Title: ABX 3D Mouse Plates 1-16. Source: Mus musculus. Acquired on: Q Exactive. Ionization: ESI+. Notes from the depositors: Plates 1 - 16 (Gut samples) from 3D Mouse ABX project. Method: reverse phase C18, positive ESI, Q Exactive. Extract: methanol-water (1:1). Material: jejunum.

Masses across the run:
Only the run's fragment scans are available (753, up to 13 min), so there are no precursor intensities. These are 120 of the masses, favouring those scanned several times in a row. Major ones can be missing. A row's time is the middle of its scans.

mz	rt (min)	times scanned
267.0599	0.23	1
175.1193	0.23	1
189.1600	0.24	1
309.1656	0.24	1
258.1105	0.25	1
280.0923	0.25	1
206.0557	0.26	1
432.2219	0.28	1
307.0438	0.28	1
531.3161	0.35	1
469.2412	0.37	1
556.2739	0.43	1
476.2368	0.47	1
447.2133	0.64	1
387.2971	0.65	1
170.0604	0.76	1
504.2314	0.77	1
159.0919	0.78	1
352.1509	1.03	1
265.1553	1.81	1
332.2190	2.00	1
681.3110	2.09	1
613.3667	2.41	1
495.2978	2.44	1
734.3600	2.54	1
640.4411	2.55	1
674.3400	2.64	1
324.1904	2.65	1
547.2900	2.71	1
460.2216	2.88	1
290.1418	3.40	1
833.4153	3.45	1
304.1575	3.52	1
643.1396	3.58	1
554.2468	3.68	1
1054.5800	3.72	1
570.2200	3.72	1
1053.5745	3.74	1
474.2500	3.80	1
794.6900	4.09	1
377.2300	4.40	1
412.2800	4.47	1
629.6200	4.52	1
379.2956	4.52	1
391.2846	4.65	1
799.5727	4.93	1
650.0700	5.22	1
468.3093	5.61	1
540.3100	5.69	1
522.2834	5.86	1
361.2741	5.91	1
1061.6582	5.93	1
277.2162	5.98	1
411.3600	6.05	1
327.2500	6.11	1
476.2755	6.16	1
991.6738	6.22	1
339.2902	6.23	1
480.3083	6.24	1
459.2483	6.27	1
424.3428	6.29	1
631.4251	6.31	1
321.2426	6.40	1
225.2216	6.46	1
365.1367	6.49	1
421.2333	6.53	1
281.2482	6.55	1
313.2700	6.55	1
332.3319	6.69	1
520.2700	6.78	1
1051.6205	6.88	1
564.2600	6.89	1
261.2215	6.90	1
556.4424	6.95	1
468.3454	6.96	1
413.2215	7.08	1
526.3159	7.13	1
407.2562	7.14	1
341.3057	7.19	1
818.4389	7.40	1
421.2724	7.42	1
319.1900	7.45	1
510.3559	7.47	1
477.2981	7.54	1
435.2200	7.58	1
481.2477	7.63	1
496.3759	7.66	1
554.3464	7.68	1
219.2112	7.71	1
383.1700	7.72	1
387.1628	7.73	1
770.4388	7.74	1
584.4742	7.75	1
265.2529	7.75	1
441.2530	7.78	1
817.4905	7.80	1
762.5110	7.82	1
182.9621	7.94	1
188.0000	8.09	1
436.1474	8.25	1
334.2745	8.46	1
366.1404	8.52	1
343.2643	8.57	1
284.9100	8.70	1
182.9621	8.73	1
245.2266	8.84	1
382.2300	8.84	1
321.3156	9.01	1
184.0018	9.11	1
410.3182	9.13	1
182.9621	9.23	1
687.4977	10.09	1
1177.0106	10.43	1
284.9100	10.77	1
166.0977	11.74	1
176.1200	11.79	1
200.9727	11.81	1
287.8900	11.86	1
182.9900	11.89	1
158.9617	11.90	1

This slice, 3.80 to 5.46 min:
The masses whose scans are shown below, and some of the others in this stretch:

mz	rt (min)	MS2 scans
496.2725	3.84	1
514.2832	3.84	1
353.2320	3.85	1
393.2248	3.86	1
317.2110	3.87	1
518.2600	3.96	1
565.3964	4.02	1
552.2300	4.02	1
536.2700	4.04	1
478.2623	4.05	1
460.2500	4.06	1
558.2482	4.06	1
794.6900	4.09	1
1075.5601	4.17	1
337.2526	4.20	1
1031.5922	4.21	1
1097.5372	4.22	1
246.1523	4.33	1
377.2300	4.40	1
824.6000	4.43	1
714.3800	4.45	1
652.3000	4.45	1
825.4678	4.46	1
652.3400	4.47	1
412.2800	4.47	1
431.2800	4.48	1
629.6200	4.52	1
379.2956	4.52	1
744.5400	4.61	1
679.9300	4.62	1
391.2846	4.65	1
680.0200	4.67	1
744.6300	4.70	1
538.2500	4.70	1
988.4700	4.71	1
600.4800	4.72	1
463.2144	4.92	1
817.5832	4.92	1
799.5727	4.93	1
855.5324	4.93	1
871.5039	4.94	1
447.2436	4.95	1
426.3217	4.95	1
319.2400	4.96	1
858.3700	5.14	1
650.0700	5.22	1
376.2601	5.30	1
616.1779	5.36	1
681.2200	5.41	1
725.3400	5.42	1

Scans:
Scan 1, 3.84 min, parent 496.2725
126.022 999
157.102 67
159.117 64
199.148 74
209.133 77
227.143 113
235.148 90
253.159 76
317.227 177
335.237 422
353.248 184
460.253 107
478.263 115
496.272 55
Likely formula C26H41NO6S ([M+H]+, ion C26H42NO6S+). Confidence 0.84. Class: Steroids and steroid derivatives.
Fragment ions: 496.272 precursor; 478.263 C26H40NO5S+ loss of H2O; 460.253 C26H38NO4S+ loss of 2 H2O; 353.248 C24H33O2+; 335.237 C24H31O+; 317.227 C24H29+; 253.159 C18H21O+; 235.148 C18H19+; 227.143 C16H19O+; 209.133 C16H17+; 199.148 C15H19+; 159.117 C12H15+; 157.102 C12H13+; 126.022 C2H8NO3S+

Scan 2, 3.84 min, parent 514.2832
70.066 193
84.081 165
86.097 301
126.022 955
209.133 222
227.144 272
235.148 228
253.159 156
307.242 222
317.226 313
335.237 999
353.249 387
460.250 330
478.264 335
Tentatively 7-oxo-taurodeoxycholate, CC(CCC(=O)NCCS(=O)(=O)O)C1CCC2C3C(=O)CC4CC(O)CCC4(C)C3CC(O)C12C (C26H43NO7S, [M+H]+). Confidence 0.53. Class: Steroids and steroid derivatives.
Possible structures for C26H43NO7S [M+H]+ (probability): 7-oxo-taurodeoxycholate, CC(CCC(=O)NCCS(=O)(=O)O)C1CCC2C3C(=O)CC4CC(O)CCC4(C)C3CC(O)C12C (53%); something else (47%)
Fragment ions: 478.264 C26H40NO5S+ loss of 2 H2O; 460.250 C23H40O7S+•; 353.249 C24H33O2+; 335.237 C24H31O+; 317.226 C24H29+; 307.242 C23H31+; 253.159 C18H21O+; 235.148 C18H19+; 227.144 C16H19O+; 209.133 C16H17+; 126.022 C2H8NO3S+; 86.097 C5H12N+; 84.081 C5H10N+; 70.066 C4H8N+

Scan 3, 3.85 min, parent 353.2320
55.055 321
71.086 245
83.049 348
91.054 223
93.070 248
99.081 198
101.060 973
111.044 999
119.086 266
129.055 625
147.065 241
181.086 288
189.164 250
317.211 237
Ion formula C20H33O5+; adduct and structure open. Confidence 1.00.
Fragment ions: 317.211 C20H29O3+ loss of 2 H2O; 189.164 C14H21+; 181.086 C10H13O3+; 147.065 C6H11O4+; 129.055 C6H9O3+; 119.086 C9H11+; 111.044 C6H7O2+; 101.060 C5H9O2+; 99.081 C6H11O+; 93.070 C7H9+; 91.054 C7H7+; 83.049 C5H7O+; 71.086 C5H11+; 55.055 C4H7+

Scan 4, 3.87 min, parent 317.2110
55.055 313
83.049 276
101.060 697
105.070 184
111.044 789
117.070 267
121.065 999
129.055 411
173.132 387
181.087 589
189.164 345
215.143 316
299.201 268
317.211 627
Ion formula C20H29O3+; adduct and structure open. Confidence 1.00.
Fragment ions: 317.211 precursor; 299.201 C20H27O2+ loss of H2O; 215.143 C15H19O+; 189.164 C14H21+; 181.087 C10H13O3+; 173.132 C13H17+; 129.055 C6H9O3+; 121.065 C8H9O+; 117.070 C9H9+; 111.044 C6H7O2+; 105.070 C8H9+; 101.060 C5H9O2+; 83.049 C5H7O+; 55.055 C4H7+

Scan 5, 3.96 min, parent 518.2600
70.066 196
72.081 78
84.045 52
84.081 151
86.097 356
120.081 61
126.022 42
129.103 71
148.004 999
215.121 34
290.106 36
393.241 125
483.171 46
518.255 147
Small ions: 129.103 C6H13N2O+, 120.081 C8H10N+, 86.097 C5H12N+, 84.081 C5H10N+, 84.045 C4H6NO+, 72.081 C4H10N+, 70.066 C4H8N+.

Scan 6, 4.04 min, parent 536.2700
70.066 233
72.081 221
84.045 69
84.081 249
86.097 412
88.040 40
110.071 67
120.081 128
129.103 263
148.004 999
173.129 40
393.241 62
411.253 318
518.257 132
Small ions: 129.103 C6H13N2O+, 120.081 C8H10N+, 110.071 C5H8N3+, 86.097 C5H12N+, 84.081 C5H10N+, 84.045 C4H6NO+, 72.081 C4H10N+, 70.066 C4H8N+.

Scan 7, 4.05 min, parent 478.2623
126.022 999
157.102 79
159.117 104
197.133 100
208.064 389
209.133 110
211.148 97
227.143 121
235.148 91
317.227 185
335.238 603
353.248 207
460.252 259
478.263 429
Ion formula C26H40NO5S+; adduct and structure open. Confidence 1.00.
Fragment ions: 478.263 precursor; 460.252 C26H38NO4S+ loss of H2O; 353.248 C24H33O2+; 335.238 C24H31O+; 317.227 C24H29+; 235.148 C18H19+; 227.143 C16H19O+; 211.148 C16H19+; 209.133 C16H17+; 208.064 C7H14NO4S+; 197.133 C15H17+; 159.117 C12H15+; 157.102 C12H13+; 126.022 C2H8NO3S+

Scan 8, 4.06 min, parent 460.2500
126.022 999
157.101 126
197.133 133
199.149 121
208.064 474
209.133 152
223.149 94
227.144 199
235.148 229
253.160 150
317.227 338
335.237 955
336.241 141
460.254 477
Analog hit: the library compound | CC(CCC(=O)NCCS(=O)(=O)O)C1CCC2C3C(O)CC4CC(=O)CCC4(C)C3CC(O)C12C | [M+H-2H2O]+ | delta -18.0106 | -H2O. Ion formula C26H38NO4S+. The formula is firmer than the structure.
Fragment ions: 460.254 precursor; 335.237 C24H31O+; 317.227 C24H29+; 253.160 C18H21O+; 235.148 C18H19+; 227.144 C16H19O+; 223.149 C17H19+; 209.133 C16H17+; 208.064 C7H14NO4S+; 199.149 C15H19+; 197.133 C15H17+; 157.101 C12H13+; 126.022 C2H8NO3S+

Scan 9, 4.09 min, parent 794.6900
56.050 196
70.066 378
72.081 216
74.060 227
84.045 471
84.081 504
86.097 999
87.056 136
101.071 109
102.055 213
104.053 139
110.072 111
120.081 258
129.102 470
Small ions: 129.102 C6H13N2O+, 120.081 C8H10N+, 110.072 C5H8N3+, 102.055 C4H8NO2+, 101.071 C4H9N2O+, 87.056 C3H7N2O+, 86.097 C5H12N+, 84.081 C5H10N+, 84.045 C4H6NO+, 74.060 C3H8NO+, 72.081 C4H10N+, 70.066 C4H8N+, 56.050 C3H6N+.

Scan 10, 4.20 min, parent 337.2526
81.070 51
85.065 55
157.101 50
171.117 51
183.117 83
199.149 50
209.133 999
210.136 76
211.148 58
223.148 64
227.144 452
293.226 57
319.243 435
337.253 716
Best ion formula, uncertain: C24H33O+. Confidence 0.84.
Fragment ions: 337.253 precursor; 319.243 C24H31+ loss of H2O; 293.226 C22H29+ loss of C2H4O; 227.144 C16H19O+; 223.148 C17H19+; 211.148 C16H19+; 209.133 C16H17+; 199.149 C15H19+; 183.117 C14H15+; 171.117 C13H15+; 157.101 C12H13+; 85.065 C5H9O+; 81.070 C6H9+

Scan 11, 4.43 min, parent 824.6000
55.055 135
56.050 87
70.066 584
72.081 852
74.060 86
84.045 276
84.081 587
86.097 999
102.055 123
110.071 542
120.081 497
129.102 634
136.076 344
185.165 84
Small ions: 136.076 C8H10NO+, 129.102 C6H13N2O+, 120.081 C8H10N+, 110.071 C5H8N3+, 102.055 C4H8NO2+, 86.097 C5H12N+, 84.081 C5H10N+, 84.045 C4H6NO+, 74.060 C3H8NO+, 72.081 C4H10N+, 70.066 C4H8N+, 56.050 C3H6N+, 55.055 C4H7+.

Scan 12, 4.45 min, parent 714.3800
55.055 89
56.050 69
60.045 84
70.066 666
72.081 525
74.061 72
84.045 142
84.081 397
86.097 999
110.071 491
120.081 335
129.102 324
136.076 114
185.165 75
Small ions: 136.076 C8H10NO+, 129.102 C6H13N2O+, 120.081 C8H10N+, 110.071 C5H8N3+, 86.097 C5H12N+, 84.081 C5H10N+, 84.045 C4H6NO+, 74.061 C3H8NO+, 72.081 C4H10N+, 70.066 C4H8N+, 60.045 C2H6NO+, 56.050 C3H6N+, 55.055 C4H7+.

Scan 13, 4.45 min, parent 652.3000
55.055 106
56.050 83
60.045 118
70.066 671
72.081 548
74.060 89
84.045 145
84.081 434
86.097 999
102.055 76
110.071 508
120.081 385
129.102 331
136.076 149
Small ions: 136.076 C8H10NO+, 129.102 C6H13N2O+, 120.081 C8H10N+, 110.071 C5H8N3+, 102.055 C4H8NO2+, 86.097 C5H12N+, 84.081 C5H10N+, 84.045 C4H6NO+, 74.060 C3H8NO+, 72.081 C4H10N+, 70.066 C4H8N+, 60.045 C2H6NO+, 56.050 C3H6N+, 55.055 C4H7+.

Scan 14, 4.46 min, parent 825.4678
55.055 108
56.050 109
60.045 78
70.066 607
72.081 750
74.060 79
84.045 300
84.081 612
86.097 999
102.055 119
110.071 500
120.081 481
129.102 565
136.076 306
Small ions: 136.076 C8H10NO+, 129.102 C6H13N2O+, 120.081 C8H10N+, 110.071 C5H8N3+, 102.055 C4H8NO2+, 86.097 C5H12N+, 84.081 C5H10N+, 84.045 C4H6NO+, 74.060 C3H8NO+, 72.081 C4H10N+, 70.066 C4H8N+, 60.045 C2H6NO+, 56.050 C3H6N+, 55.055 C4H7+.

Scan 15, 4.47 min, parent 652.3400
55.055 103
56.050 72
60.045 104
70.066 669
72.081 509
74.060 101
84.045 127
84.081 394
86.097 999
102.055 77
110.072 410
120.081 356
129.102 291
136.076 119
Small ions: 136.076 C8H10NO+, 129.102 C6H13N2O+, 120.081 C8H10N+, 110.072 C5H8N3+, 102.055 C4H8NO2+, 86.097 C5H12N+, 84.081 C5H10N+, 84.045 C4H6NO+, 74.060 C3H8NO+, 72.081 C4H10N+, 70.066 C4H8N+, 60.045 C2H6NO+, 56.050 C3H6N+, 55.055 C4H7+.

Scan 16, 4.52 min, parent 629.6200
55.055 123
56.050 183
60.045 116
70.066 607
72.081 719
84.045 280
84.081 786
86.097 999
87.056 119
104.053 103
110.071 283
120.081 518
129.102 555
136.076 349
Small ions: 136.076 C8H10NO+, 129.102 C6H13N2O+, 120.081 C8H10N+, 110.071 C5H8N3+, 87.056 C3H7N2O+, 86.097 C5H12N+, 84.081 C5H10N+, 84.045 C4H6NO+, 72.081 C4H10N+, 70.066 C4H8N+, 60.045 C2H6NO+, 56.050 C3H6N+, 55.055 C4H7+. Candidate ion formulas, none certain: C38H81N2O4+ 0.24.

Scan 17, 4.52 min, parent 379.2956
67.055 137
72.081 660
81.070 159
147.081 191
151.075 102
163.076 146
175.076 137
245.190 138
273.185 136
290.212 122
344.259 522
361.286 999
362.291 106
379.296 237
Likely formula C22H38N2O3 ([M+H]+, ion C22H39N2O3+). Confidence 0.89.
Fragment ions: 379.296 precursor; 361.286 C22H37N2O2+ loss of H2O; 344.259 C22H34NO2+ loss of H2O + NH3; 290.212 C18H28NO2+ loss of C4H11NO; 245.190 C17H25O+; 175.076 C11H11O2+; 163.076 C10H11O2+; 151.075 C9H11O2+; 147.081 C10H11O+; 81.070 C6H9+; 72.081 C4H10N+; 67.055 C5H7+

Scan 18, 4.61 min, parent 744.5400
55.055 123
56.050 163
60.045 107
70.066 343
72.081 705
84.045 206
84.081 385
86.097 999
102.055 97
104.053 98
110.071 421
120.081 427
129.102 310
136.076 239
Small ions: 136.076 C8H10NO+, 129.102 C6H13N2O+, 120.081 C8H10N+, 110.071 C5H8N3+, 102.055 C4H8NO2+, 86.097 C5H12N+, 84.081 C5H10N+, 84.045 C4H6NO+, 72.081 C4H10N+, 70.066 C4H8N+, 60.045 C2H6NO+, 56.050 C3H6N+, 55.055 C4H7+.

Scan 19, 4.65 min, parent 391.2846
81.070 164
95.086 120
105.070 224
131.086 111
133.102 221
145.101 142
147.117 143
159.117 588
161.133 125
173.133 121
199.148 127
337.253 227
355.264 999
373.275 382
Likely formula C24H38O4 ([M+H]+, ion C24H39O4+). Confidence 0.81.
Possible structures for C24H38O4 [M+H]+ (probability): CC(CCC(=O)O)C1CCC2C3CC(=O)C4CC(O)CCC4(C)C3CCC12C (9%); 3beta,7beta-Dihydroxychol-5-en-24-oic Acid, CC(CCC(=O)O)C1CCC2C3C(O)C=C4CC(O)CCC4(C)C3CCC12C (5%); something else (86%)
Fragment ions: 373.275 C24H37O3+ loss of H2O; 355.264 C24H35O2+ loss of 2 H2O; 337.253 C24H33O+ loss of 3 H2O; 199.148 C15H19+; 173.133 C13H17+; 161.133 C12H17+; 159.117 C12H15+; 147.117 C11H15+; 145.101 C11H13+; 133.102 C10H13+; 131.086 C10H11+; 105.070 C8H9+; 95.086 C7H11+; 81.070 C6H9+

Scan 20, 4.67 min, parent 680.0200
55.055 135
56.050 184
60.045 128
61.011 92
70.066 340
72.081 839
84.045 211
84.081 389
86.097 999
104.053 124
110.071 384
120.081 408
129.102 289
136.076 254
Small ions: 136.076 C8H10NO+, 129.102 C6H13N2O+, 120.081 C8H10N+, 110.071 C5H8N3+, 86.097 C5H12N+, 84.081 C5H10N+, 84.045 C4H6NO+, 72.081 C4H10N+, 70.066 C4H8N+, 60.045 C2H6NO+, 56.050 C3H6N+, 55.055 C4H7+.

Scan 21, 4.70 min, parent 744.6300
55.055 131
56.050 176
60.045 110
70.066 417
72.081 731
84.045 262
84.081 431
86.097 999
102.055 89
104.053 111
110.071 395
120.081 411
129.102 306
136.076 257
Small ions: 136.076 C8H10NO+, 129.102 C6H13N2O+, 120.081 C8H10N+, 110.071 C5H8N3+, 102.055 C4H8NO2+, 86.097 C5H12N+, 84.081 C5H10N+, 84.045 C4H6NO+, 72.081 C4H10N+, 70.066 C4H8N+, 60.045 C2H6NO+, 56.050 C3H6N+, 55.055 C4H7+.

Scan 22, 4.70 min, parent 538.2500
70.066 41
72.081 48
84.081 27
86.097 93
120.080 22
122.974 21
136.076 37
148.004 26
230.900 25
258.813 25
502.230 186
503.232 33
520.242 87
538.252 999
Best formula C23H39NO13 as [M+H]+; not identified further.
Fragment ions: 538.252 precursor; 520.242 C23H38NO12+ loss of H2O; 502.230 C23H36NO11+ loss of 2 H2O; 136.076 C8H10NO+; 120.080 C8H10N+; 86.097 C5H12N+; 84.081 C5H10N+; 72.081 C4H10N+; 70.066 C4H8N+

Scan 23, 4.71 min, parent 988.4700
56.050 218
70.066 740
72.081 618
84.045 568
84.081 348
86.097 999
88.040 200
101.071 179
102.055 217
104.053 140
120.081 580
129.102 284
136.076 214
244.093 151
Small ions: 136.076 C8H10NO+, 129.102 C6H13N2O+, 120.081 C8H10N+, 102.055 C4H8NO2+, 101.071 C4H9N2O+, 88.040 C3H6NO2+, 86.097 C5H12N+, 84.081 C5H10N+, 84.045 C4H6NO+, 72.081 C4H10N+, 70.066 C4H8N+, 56.050 C3H6N+.

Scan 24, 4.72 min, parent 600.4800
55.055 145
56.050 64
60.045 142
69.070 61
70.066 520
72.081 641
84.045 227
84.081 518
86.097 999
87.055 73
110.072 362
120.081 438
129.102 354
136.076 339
Small ions: 136.076 C8H10NO+, 129.102 C6H13N2O+, 120.081 C8H10N+, 110.072 C5H8N3+, 87.055 C3H7N2O+, 86.097 C5H12N+, 84.081 C5H10N+, 84.045 C4H6NO+, 72.081 C4H10N+, 70.066 C4H8N+, 69.070 C5H9+, 60.045 C2H6NO+, 56.050 C3H6N+, 55.055 C4H7+.

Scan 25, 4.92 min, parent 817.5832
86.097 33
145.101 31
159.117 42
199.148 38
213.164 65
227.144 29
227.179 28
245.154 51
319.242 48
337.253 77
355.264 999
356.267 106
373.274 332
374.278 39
Ion formula C48H81O10+; adduct and structure open. Confidence 1.00.
Fragment ions: 373.274 C24H37O3+; 355.264 C24H35O2+; 337.253 C24H33O+; 319.242 C24H31+; 245.154 C16H21O2+; 213.164 C16H21+; 159.117 C12H15+

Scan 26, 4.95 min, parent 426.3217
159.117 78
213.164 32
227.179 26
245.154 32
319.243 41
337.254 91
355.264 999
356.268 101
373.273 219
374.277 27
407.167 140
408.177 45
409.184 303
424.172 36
Likely cholic acid, CC(CCC(=O)O)C1CCC2C3C(O)CC4CC(O)CCC4(C)C3CC(O)C12C or a close isomer (C24H40O5, [M+NH4]+). Confidence 0.87.
Possible structures for C24H40O5 [M+NH4]+ (probability): cholic acid, CC(CCC(=O)O)C1CCC2C3C(O)CC4CC(O)CCC4(C)C3CC(O)C12C (39%); 6a,12a-Dihydroxylithocholic acid, CC(CCC(=O)O)C1CCC2C3CC(O)C4CC(O)CCC4(C)C3CC(O)C12C (5%); avicholic acid, CC(CCC(=O)O)C1C(O)CC2C3C(O)CC4CC(O)CCC4(C)C3CCC21C (4%); something else (52%)
Fragment ions: 355.264 C24H35O2+; 337.254 C24H33O+; 159.117 C12H15+

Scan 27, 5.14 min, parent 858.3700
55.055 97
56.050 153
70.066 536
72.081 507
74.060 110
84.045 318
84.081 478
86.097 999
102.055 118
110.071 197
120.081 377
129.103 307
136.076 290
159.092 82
Small ions: 159.092 C10H11N2+, 136.076 C8H10NO+, 129.103 C6H13N2O+, 120.081 C8H10N+, 110.071 C5H8N3+, 102.055 C4H8NO2+, 86.097 C5H12N+, 84.081 C5H10N+, 84.045 C4H6NO+, 74.060 C3H8NO+, 72.081 C4H10N+, 70.066 C4H8N+, 56.050 C3H6N+, 55.055 C4H7+.

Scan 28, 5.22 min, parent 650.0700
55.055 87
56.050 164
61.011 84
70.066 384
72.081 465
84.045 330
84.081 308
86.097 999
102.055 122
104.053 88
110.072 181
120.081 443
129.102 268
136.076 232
Small ions: 136.076 C8H10NO+, 129.102 C6H13N2O+, 120.081 C8H10N+, 110.072 C5H8N3+, 102.055 C4H8NO2+, 86.097 C5H12N+, 84.081 C5H10N+, 84.045 C4H6NO+, 72.081 C4H10N+, 70.066 C4H8N+, 56.050 C3H6N+, 55.055 C4H7+.

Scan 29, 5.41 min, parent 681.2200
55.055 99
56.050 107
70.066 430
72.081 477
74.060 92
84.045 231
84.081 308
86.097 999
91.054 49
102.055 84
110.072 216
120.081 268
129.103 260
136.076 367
Small ions: 136.076 C8H10NO+, 129.103 C6H13N2O+, 120.081 C8H10N+, 102.055 C4H8NO2+, 86.097 C5H12N+, 84.081 C5H10N+, 84.045 C4H6NO+, 74.060 C3H8NO+, 72.081 C4H10N+, 70.066 C4H8N+, 56.050 C3H6N+, 55.055 C4H7+.

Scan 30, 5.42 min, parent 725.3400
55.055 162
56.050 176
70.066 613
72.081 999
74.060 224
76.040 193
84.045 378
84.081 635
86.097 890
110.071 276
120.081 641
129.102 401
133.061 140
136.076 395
Small ions: 136.076 C8H10NO+, 129.102 C6H13N2O+, 120.081 C8H10N+, 110.071 C5H8N3+, 86.097 C5H12N+, 84.081 C5H10N+, 84.045 C4H6NO+, 76.040 C2H6NO2+, 74.060 C3H8NO+, 72.081 C4H10N+, 70.066 C4H8N+, 56.050 C3H6N+, 55.055 C4H7+.

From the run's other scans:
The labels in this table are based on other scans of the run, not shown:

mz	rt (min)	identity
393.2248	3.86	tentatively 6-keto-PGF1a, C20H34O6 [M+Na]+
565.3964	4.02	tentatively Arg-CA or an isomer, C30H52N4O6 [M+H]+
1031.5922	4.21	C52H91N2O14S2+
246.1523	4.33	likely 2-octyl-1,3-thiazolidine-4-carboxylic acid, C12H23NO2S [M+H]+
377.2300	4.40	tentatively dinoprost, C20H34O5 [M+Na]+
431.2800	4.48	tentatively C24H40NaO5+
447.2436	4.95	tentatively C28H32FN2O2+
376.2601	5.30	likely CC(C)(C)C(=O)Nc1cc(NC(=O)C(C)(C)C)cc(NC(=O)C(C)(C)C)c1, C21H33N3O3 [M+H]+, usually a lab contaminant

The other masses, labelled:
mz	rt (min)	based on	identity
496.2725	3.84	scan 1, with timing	probably [M+H-H2O]+ of the molecule that gives 514.2832 (tentatively 7-oxo-taurodeoxycholate)
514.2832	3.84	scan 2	tentatively 7-oxo-taurodeoxycholate, C26H43NO7S [M+H]+
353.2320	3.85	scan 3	C20H33O5+
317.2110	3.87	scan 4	C20H29O3+
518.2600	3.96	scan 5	unknown
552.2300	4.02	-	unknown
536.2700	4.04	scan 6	unknown
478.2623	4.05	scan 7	C26H40NO5S+
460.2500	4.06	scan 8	C26H38NO4S+
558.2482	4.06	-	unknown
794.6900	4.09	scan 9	unknown
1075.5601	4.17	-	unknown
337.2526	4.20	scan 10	tentatively C24H33O+
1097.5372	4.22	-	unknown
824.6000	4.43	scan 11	unknown
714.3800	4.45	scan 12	unknown
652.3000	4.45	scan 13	unknown
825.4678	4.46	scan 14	unknown
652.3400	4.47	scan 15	unknown
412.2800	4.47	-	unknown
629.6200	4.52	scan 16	unknown
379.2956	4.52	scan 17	probably C22H38N2O3 [M+H]+
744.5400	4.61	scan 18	unknown
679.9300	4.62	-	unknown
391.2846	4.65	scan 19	probably C24H38O4 [M+H]+
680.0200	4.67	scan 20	unknown
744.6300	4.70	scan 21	unknown
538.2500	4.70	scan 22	probably C23H39NO13 [M+H]+
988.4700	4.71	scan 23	unknown
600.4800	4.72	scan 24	unknown
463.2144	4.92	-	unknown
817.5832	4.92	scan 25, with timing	probably [2M+H]+ of the molecule that gives 426.3217 (likely cholic acid or an isomer)
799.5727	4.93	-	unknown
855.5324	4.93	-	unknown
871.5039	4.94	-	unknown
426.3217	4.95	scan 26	likely cholic acid or an isomer, C24H40O5 [M+NH4]+
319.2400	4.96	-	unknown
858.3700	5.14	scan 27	unknown
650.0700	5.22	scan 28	unknown
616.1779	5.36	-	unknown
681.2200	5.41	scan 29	unknown
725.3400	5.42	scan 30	unknown

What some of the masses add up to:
- At 3.84 min, 2 masses probably come from one molecule, tentatively 7-oxo-taurodeoxycholate (C26H43NO7S): 514.2832 [M+H]+ and 496.2725 [M+H-H2O]+.
- At 4.95 min, 2 masses probably come from one molecule, likely cholic acid or an isomer (C24H40O5): 426.3217 [M+NH4]+ and 817.5832 [2M+H]+.